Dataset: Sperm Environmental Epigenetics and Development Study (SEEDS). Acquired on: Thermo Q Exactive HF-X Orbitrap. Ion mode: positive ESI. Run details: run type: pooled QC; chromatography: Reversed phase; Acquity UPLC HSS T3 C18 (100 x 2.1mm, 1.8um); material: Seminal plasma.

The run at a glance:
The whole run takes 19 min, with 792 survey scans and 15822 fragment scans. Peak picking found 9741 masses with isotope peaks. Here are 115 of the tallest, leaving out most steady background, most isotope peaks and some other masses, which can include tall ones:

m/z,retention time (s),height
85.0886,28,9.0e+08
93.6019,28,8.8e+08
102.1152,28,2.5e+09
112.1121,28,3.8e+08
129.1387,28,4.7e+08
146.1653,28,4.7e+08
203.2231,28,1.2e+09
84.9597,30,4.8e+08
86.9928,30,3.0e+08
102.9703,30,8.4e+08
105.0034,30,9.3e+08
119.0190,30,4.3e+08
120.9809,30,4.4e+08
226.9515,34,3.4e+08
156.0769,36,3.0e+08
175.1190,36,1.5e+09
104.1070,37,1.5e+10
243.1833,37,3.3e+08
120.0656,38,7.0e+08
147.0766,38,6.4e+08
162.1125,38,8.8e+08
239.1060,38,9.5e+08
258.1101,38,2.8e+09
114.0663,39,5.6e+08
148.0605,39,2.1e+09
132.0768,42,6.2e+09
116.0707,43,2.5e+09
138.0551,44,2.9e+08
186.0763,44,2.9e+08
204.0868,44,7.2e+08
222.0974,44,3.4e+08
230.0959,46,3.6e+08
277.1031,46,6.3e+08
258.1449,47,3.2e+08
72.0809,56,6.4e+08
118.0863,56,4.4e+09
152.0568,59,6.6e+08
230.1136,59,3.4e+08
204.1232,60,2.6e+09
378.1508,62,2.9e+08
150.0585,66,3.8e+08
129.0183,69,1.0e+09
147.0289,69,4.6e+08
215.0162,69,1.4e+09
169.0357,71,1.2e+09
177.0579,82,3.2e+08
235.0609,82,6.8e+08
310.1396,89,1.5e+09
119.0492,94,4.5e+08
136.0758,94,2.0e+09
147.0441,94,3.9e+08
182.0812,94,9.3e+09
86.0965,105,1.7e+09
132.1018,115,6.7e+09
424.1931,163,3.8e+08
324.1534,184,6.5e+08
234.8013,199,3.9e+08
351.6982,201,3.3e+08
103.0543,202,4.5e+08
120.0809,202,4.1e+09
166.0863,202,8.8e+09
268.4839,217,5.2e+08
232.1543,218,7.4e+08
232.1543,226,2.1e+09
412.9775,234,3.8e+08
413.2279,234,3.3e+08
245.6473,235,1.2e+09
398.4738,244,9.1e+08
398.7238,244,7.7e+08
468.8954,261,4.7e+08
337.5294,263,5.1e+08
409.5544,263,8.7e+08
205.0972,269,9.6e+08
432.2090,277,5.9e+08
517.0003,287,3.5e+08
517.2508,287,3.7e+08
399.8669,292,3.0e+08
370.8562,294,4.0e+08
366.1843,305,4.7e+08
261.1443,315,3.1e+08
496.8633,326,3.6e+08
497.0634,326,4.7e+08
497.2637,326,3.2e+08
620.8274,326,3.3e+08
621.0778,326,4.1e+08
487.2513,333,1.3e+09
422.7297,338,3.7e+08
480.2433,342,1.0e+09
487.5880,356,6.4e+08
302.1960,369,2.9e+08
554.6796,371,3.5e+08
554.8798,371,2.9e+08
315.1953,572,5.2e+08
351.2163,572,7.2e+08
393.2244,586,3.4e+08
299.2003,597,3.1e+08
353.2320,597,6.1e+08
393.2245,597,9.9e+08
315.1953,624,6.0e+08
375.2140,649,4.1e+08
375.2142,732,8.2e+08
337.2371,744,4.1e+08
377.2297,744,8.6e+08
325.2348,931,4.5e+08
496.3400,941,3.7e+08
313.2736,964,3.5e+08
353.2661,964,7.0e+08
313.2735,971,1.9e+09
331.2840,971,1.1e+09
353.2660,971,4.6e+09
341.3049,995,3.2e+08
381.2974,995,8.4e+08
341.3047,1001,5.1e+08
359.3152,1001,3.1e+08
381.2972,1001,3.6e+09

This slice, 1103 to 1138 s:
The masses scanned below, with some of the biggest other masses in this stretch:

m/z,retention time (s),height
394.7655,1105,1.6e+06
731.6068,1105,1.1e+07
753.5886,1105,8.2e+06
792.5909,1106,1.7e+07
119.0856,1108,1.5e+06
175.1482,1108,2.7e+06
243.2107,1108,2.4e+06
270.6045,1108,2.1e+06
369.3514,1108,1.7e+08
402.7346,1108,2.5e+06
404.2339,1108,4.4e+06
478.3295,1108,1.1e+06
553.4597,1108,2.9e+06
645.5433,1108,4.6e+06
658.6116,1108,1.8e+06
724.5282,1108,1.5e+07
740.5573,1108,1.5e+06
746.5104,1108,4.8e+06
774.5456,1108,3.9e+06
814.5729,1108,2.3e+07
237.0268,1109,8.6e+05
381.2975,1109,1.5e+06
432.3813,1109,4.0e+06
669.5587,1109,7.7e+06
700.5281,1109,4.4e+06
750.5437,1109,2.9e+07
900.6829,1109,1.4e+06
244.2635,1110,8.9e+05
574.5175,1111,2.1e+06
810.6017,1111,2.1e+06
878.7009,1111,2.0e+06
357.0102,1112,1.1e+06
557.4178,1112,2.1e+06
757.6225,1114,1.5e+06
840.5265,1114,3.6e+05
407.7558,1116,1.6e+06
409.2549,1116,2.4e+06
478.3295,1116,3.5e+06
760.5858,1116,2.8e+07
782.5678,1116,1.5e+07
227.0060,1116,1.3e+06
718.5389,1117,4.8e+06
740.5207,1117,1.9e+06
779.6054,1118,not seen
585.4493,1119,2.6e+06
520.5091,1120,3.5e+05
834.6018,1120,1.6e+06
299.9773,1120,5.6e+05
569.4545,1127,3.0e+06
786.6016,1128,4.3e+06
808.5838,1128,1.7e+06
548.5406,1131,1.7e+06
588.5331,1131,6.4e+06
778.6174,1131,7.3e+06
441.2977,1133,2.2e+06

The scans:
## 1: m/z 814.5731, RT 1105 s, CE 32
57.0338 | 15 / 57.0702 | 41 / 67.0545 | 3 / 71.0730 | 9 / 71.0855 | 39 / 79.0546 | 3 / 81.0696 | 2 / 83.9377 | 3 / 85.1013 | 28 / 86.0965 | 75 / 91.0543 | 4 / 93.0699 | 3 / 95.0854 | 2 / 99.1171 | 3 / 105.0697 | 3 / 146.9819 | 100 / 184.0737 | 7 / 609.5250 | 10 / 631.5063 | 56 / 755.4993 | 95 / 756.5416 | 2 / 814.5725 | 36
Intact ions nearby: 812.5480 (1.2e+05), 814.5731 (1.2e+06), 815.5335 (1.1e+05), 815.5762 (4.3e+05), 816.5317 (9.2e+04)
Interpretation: Likely the lipid PC O-38:6 (C46H82NO7P, [M+Na]+).
Peak formulas, by exact mass: 814.5725 precursor | 755.4993 C43H73NaO7P+ | 609.5250 C41H69O3+ | 146.9819 C2H5NaO4P+ | 86.0965 C5H12N+ | 85.1013 C6H13+ | 71.0855 C5H11+ | 57.0702 C4H9+ | 57.0338 C3H5O+

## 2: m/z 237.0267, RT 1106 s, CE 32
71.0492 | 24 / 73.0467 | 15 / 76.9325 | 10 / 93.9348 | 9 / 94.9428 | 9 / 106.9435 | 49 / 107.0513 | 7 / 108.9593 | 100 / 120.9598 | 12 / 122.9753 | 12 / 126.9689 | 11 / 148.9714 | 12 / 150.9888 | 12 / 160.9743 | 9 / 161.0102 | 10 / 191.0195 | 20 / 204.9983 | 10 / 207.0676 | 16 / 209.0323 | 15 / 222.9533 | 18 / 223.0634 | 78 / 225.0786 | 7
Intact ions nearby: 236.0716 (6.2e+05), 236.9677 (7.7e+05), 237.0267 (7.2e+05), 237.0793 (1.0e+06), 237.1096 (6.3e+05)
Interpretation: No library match. No formula scored well. Small ions: 71.0492 C4H7O+. The spectrum may be mixed.

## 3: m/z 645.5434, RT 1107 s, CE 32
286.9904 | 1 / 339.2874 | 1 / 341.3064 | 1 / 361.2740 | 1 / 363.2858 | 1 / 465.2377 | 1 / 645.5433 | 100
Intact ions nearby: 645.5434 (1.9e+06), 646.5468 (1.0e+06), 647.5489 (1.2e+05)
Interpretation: Likely formula C39H74O5 ([M+Na]+, ion C39H74NaO5+).

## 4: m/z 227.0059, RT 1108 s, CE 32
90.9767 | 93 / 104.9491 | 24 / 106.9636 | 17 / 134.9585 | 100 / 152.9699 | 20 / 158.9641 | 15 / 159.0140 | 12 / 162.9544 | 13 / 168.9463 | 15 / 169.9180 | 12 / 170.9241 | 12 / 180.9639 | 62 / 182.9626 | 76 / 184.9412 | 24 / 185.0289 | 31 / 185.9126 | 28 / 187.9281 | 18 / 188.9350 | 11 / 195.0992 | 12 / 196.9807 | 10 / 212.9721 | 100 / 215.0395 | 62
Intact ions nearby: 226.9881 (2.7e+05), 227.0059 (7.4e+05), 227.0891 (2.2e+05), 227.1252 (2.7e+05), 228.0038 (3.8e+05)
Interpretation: Reads as inorganic or metal-containing ion. The spectrum may be mixed.

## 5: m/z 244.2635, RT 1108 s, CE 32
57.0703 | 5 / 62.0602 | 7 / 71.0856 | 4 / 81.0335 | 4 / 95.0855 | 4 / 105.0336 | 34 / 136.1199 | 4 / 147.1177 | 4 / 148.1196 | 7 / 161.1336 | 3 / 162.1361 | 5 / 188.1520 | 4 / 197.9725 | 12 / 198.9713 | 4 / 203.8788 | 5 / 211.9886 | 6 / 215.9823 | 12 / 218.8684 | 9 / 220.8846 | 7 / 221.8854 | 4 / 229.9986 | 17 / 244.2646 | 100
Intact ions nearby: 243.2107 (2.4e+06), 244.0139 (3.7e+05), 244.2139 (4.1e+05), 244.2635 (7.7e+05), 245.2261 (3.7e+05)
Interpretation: Ion formula probably C15H34NO+. The spectrum may be mixed.

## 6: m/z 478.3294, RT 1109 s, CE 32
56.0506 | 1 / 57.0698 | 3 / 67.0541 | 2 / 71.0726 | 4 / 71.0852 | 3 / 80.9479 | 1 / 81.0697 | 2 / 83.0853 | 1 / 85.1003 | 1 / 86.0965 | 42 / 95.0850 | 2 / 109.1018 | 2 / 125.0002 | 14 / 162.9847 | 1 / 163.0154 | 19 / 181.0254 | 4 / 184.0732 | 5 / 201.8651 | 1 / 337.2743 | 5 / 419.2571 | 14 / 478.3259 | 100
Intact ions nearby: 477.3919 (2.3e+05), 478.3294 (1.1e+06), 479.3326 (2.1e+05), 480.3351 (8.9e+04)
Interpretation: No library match. Candidate ion formulas, none certain: C24H49NO6P+, score 0.83. The first would be C24H48NO6P as [M+H]+. Under C24H49NO6P+: fragments: 419.2571 C21H40O6P+, 337.2743 C21H37O3+, 184.0732 C5H15NO4P+, 181.0254 C5H10O5P+, 163.0154 C5H8O4P+, 125.0002 C2H6O4P+, 95.0850 C7H11+, 86.0965 C5H12N+, 81.0697 C6H9+, 71.0852 C5H11+, 57.0698 C4H9+. Mass differences fit C3H9N to 419.2571.

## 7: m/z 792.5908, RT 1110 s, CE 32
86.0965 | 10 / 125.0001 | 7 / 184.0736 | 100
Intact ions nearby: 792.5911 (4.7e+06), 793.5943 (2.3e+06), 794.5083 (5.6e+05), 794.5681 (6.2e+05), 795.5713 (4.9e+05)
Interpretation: Comes out with scan 1, and the two masses fit one molecule, C46H82NO7P, as [M+Na]+ there and [M+H]+ here. ether phosphatidylcholine; PC O-38:6; C46H82NO7P; [M+H]+.
Peak formulas, by exact mass: 184.0736 C5H15NO4P+ | 125.0001 C2H6O4P+ | 86.0965 C5H12N+

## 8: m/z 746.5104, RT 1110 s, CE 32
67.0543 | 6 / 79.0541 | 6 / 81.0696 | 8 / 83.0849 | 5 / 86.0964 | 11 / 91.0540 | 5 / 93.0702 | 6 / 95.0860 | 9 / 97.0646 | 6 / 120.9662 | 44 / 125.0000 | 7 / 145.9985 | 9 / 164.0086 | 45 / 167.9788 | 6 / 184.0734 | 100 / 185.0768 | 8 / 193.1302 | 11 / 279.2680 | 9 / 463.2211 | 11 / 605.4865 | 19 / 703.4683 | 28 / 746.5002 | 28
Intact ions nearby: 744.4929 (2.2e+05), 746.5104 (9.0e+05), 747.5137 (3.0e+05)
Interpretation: Ion formula probably C41H74NNaO7P+. Likely class: Glycerophospholipids.
Peak formulas, by exact mass: 703.4683 C39H69NaO7P+ | 463.2211 C23H37NaO6P+ | 279.2680 C19H35O+ | 164.0086 C2H8NNaO4P+ | 145.9985 C2H6NNaO3P+ | 97.0646 C6H9O+ | 95.0860 C7H11+ | 93.0702 C7H9+ | 91.0540 C7H7+ | 86.0964 C5H12N+ | 83.0849 C6H11+ | 81.0696 C6H9+ | 79.0541 C6H7+ | 67.0543 C5H7+

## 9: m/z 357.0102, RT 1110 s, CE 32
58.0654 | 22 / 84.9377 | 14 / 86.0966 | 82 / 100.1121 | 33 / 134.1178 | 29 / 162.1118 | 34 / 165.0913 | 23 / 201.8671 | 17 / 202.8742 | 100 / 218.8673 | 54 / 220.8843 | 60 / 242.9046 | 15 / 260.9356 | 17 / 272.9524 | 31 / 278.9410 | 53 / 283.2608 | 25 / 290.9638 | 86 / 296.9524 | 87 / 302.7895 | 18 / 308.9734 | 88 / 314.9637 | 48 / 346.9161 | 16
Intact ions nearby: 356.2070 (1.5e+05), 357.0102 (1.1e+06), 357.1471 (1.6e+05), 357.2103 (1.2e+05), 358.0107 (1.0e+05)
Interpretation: Reads as inorganic or metal-containing ion.

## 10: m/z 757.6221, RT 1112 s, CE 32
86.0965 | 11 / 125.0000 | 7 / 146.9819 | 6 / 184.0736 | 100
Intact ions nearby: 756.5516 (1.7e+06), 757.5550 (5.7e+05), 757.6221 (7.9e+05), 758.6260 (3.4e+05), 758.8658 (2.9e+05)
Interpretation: Likely formula C43H85N2O6P ([M+H]+, ion C43H86N2O6P+). Likely class: Sphingolipids. The spectrum may be mixed.
Peak formulas, by exact mass: 184.0736 C5H15NO4P+ | 125.0000 C2H6O4P+ | 86.0965 C5H12N+

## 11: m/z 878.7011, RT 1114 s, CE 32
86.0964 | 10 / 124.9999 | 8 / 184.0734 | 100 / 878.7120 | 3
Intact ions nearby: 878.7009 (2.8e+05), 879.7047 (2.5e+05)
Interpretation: Lipid PC O-44:5 (C52H96NO7P, [M+H]+); chains and positions are not fixed.
Peak formulas, by exact mass: 184.0734 C5H15NO4P+ | 124.9999 C2H6O4P+ | 86.0964 C5H12N+

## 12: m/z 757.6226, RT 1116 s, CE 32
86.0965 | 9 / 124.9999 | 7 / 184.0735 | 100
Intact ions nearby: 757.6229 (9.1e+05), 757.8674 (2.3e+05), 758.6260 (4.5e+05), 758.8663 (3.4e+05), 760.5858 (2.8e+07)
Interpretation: SM 38:2;O2, C43H85N2O6P, [M+H]+; sphingomyelin by its class-specific fragments.
Peak formulas, by exact mass: 184.0735 C5H15NO4P+ | 124.9999 C2H6O4P+ | 86.0965 C5H12N+

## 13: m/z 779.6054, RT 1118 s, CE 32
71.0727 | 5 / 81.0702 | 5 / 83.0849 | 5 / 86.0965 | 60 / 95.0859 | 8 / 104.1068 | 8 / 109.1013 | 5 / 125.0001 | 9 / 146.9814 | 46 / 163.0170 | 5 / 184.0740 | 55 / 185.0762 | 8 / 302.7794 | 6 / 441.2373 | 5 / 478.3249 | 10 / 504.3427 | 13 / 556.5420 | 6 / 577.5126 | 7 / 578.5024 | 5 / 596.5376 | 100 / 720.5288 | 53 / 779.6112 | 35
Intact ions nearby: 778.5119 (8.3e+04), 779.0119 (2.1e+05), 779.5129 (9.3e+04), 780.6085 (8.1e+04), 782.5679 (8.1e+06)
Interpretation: Likely formula C43H85N2O6P ([M+Na]+, ion C43H85N2NaO6P+). Likely class: Sphingolipids.
Peak formulas, by exact mass: 779.6112 precursor | 720.5288 C40H76NNaO6P+ | 596.5376 C38H71NNaO2+ | 556.5420 C36H71NNaO+ | 504.3427 C24H52NNaO6P+ | 441.2373 C21H39NaO6P+ | 146.9814 C2H5NaO4P+ | 109.1013 C8H13+ | 104.1068 C5H14NO+ | 95.0859 C7H11+ | 86.0965 C5H12N+ | 83.0849 C6H11+ | 81.0702 C6H9+

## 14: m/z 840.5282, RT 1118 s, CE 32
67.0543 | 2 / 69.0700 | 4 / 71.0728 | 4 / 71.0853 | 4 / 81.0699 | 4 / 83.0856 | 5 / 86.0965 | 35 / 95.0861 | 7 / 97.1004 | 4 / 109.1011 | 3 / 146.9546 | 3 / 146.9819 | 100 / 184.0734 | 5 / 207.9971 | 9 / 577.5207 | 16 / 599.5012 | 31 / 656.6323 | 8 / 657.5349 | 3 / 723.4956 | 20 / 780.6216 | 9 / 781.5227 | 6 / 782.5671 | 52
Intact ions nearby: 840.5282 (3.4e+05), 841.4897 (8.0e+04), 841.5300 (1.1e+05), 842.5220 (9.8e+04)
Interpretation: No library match. No formula scored well. Small ions: 95.0861 C7H11+, 86.0965 C5H12N+.

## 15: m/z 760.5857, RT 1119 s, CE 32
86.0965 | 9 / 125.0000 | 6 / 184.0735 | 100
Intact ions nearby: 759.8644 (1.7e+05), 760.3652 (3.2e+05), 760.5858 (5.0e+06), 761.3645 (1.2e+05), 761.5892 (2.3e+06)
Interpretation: Likely formula C42H82NO8P ([M+H]+, ion C42H83NO8P+). Likely class: Glycerophospholipids.
Peak formulas, by exact mass: 184.0735 C5H15NO4P+ | 125.0000 C2H6O4P+ | 86.0965 C5H12N+

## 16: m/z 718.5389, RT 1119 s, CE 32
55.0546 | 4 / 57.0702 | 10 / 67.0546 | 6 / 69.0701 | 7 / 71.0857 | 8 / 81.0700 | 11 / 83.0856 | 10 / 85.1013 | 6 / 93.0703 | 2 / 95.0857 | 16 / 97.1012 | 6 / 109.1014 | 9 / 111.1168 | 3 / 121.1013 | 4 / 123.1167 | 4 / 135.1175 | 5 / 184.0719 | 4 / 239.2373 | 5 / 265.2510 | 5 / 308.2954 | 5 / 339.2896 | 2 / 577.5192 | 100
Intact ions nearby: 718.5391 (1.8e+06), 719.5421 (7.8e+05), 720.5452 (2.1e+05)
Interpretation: phosphatidylethanolamine; PE 34:1; C39H76NO8P; [M+H]+. Only the total of carbons and double bonds is known.
Peak formulas, by exact mass: 577.5192 C37H69O4+ | 308.2954 C20H38NO+ | 239.2373 C16H31O+ | 135.1175 C10H15+ | 123.1167 C9H15+ | 121.1013 C9H13+ | 109.1014 C8H13+ | 97.1012 C7H13+ | 95.0857 C7H11+ | 85.1013 C6H13+ | 83.0856 C6H11+ | 81.0700 C6H9+ | 71.0857 C5H11+ | 69.0701 C5H9+ | 67.0546 C5H7+ | 57.0702 C4H9+ | 55.0546 C4H7+

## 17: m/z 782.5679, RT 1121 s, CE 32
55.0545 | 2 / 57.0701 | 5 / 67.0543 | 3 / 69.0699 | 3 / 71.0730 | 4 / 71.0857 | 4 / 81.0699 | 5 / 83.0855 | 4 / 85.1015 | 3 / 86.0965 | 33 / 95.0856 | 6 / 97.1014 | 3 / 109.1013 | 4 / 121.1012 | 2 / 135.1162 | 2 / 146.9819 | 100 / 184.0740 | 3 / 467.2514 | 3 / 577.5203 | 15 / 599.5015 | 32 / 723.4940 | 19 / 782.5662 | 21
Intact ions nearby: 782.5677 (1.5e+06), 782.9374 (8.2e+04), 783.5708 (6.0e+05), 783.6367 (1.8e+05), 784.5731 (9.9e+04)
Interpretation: Appears at about the same time as scan 15, and the two masses fit one molecule, C42H82NO8P, as [M+H]+ there and [M+Na]+ here. The ion is then C42H82NNaO8P+.
Peak formulas, by exact mass: 782.5662 precursor | 723.4940 C39H73NaO8P+ | 599.5015 C37H68NaO4+ | 577.5203 C37H69O4+ | 146.9819 C2H5NaO4P+ | 109.1013 C8H13+ | 95.0856 C7H11+ | 86.0965 C5H12N+ | 83.0855 C6H11+ | 81.0699 C6H9+ | 57.0701 C4H9+

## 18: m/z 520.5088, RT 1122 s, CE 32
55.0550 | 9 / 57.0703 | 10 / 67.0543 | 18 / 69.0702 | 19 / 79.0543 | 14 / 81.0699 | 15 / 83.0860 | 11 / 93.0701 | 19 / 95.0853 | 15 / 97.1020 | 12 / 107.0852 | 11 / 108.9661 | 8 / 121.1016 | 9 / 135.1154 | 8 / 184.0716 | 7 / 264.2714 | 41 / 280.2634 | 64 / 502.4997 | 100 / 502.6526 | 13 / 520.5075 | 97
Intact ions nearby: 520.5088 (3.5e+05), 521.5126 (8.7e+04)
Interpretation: Likely formula C34H67NO3 ([M+H-H2O]+, ion C34H66NO2+).
Peak formulas, by exact mass: 520.5075 precursor | 502.4997 C34H64NO+ | 280.2634 C18H34NO+ | 121.1016 C9H13+ | 107.0852 C8H11+ | 97.1020 C7H13+ | 95.0853 C7H11+ | 93.0701 C7H9+ | 83.0860 C6H11+ | 81.0699 C6H9+ | 79.0543 C6H7+ | 69.0702 C5H9+ | 67.0543 C5H7+ | 57.0703 C4H9+ | 55.0550 C4H7+

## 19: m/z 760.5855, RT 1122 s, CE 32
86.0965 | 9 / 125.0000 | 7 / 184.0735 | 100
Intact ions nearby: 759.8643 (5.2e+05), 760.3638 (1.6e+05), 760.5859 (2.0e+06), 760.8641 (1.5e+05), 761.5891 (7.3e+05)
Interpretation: Likely formula C42H82NO8P ([M+H]+, ion C42H83NO8P+). Likely class: Glycerophospholipids.
Peak formulas, by exact mass: 184.0735 C5H15NO4P+ | 125.0000 C2H6O4P+ | 86.0965 C5H12N+

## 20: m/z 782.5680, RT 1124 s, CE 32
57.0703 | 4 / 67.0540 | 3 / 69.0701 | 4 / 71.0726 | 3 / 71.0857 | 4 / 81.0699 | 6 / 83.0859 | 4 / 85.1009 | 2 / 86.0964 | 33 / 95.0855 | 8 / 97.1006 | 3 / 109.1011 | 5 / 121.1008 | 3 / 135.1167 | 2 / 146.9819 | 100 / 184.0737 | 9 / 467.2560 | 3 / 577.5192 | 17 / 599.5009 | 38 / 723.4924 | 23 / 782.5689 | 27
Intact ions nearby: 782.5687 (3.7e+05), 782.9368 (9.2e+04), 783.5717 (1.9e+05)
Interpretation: Appears at about the same time as scan 15, and the two masses fit one molecule, C42H82NO8P, as [M+H]+ there and [M+Na]+ here. Lipid PC 34:1 (C42H82NO8P, [M+Na]+); chains and positions are not fixed.
Peak formulas, by exact mass: 782.5689 precursor | 723.4924 C39H73NaO8P+ | 599.5009 C37H68NaO4+ | 146.9819 C2H5NaO4P+ | 109.1011 C8H13+ | 95.0855 C7H11+ | 86.0964 C5H12N+ | 83.0859 C6H11+ | 81.0699 C6H9+ | 69.0701 C5H9+ | 57.0703 C4H9+

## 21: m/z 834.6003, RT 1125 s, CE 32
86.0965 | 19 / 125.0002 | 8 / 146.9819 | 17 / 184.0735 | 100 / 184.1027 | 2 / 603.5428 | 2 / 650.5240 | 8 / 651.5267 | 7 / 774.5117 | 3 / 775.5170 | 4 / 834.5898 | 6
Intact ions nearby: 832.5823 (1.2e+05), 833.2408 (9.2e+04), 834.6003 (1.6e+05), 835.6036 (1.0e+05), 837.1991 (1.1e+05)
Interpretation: Lipid PC 40:6 (C48H84NO8P, [M+H]+); chains and positions are not fixed.
Peak formulas, by exact mass: 184.0735 C5H15NO4P+ | 125.0002 C2H6O4P+ | 86.0965 C5H12N+

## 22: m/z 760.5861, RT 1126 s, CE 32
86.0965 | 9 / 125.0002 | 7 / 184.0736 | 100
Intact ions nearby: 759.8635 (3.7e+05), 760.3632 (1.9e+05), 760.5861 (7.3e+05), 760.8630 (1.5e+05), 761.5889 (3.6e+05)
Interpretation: Elutes with scan 20, and together they fit one molecule, C42H82NO8P, as [M+Na]+ there and [M+H]+ here. The ion is then C42H83NO8P+.
Peak formulas, by exact mass: 184.0736 C5H15NO4P+ | 125.0002 C2H6O4P+ | 86.0965 C5H12N+

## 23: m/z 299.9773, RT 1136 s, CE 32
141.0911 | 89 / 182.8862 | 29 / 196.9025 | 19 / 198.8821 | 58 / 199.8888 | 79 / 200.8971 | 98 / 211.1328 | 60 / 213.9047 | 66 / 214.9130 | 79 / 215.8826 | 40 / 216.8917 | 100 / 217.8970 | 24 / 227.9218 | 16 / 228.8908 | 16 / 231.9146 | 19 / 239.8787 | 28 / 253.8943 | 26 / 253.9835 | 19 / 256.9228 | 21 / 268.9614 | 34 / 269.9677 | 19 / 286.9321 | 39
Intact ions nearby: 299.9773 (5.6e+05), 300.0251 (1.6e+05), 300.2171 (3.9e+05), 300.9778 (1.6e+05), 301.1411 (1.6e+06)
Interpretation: Reads as inorganic or metal-containing ion. The spectrum may be mixed.

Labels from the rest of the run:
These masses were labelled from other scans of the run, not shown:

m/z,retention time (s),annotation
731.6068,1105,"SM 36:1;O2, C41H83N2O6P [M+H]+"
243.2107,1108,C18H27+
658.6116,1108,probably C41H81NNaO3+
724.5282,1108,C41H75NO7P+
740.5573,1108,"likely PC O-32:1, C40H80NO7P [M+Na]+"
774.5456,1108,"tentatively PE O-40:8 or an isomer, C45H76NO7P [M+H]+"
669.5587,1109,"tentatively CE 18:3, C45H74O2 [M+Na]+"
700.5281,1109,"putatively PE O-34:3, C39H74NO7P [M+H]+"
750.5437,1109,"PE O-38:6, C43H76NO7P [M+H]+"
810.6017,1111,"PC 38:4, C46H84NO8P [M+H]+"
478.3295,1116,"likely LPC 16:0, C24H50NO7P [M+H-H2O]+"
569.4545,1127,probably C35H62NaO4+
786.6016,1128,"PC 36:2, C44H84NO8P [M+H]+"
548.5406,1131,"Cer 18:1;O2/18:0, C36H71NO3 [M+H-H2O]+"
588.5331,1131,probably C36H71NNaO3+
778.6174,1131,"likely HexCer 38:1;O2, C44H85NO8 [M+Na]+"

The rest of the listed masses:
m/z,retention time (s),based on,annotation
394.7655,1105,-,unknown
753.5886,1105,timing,probably [M+Na]+ of the molecule that gives 731.6068 (SM 36:1;O2)
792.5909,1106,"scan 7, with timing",probably [M+H]+ of the molecule that gives 814.5729 (likely PC O-38:6)
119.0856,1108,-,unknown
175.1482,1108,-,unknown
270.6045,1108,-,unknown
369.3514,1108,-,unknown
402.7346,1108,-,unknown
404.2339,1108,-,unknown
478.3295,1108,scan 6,unknown
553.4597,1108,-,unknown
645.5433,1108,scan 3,probably C39H74O5 [M+Na]+
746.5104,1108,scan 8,tentatively C41H74NNaO7P+
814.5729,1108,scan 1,"likely PC O-38:6, C46H82NO7P [M+Na]+"
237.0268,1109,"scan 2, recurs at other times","unknown (perhaps background, or a peak's tail)"
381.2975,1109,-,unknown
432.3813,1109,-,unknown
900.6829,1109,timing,probably [M+Na]+ of the molecule that gives 878.7009 (PC O-44:5)
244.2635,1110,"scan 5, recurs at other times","tentatively C15H34NO+ (the spectrum may be mixed) (perhaps background, or a peak's tail)"
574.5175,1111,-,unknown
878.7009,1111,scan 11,"PC O-44:5, C52H96NO7P [M+H]+"
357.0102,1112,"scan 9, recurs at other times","probably an inorganic or metal-containing ion (perhaps background, or a peak's tail)"
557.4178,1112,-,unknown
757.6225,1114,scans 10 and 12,"SM 38:2;O2, C43H85N2O6P [M+H]+"
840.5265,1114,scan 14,unknown
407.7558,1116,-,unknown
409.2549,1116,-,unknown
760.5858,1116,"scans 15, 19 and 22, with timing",probably [M+H]+ of the molecule that gives 782.5678 (PC 34:1)
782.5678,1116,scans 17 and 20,"PC 34:1, C42H82NO8P [M+Na]+"
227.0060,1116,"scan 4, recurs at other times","probably an inorganic or metal-containing ion (perhaps background, or a peak's tail)"
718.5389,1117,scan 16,"PE 34:1, C39H76NO8P [M+H]+"
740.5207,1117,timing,probably [M+Na]+ of the molecule that gives 718.5389 (PE 34:1)
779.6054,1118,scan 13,"probably C43H85N2O6P [M+Na]+ (not in the survey scan, so doubtful)"
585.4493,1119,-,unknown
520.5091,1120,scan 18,probably C34H67NO3 [M+H-H2O]+
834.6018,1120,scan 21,"PC 40:6, C48H84NO8P [M+H]+"
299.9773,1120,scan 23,probably an inorganic or metal-containing ion
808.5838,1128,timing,probably [M+Na]+ of the molecule that gives 786.6016 (PC 36:2)
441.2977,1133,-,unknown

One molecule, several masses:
- At 1105 s, 2 masses probably come from one molecule, SM 36:1;O2 (C41H83N2O6P): 731.6068 [M+H]+ and 753.5886 [M+Na]+.
- At 1108 s, 2 masses probably come from one molecule, likely PC O-38:6 (C46H82NO7P): 814.5729 [M+Na]+ and 792.5909 [M+H]+.
- At 1111 s, 2 masses probably come from one molecule, PC O-44:5 (C52H96NO7P): 878.7009 [M+H]+ and 900.6829 [M+Na]+.
- At 1116 s, 2 masses probably come from one molecule, PC 34:1 (C42H82NO8P): 782.5678 [M+Na]+ and 760.5858 [M+H]+.
- At 1117 s, 2 masses probably come from one molecule, PE 34:1 (C39H76NO8P): 718.5389 [M+H]+ and 740.5207 [M+Na]+.
- At 1128 s, 2 masses probably come from one molecule, PC 36:2 (C44H84NO8P): 786.6016 [M+H]+ and 808.5838 [M+Na]+.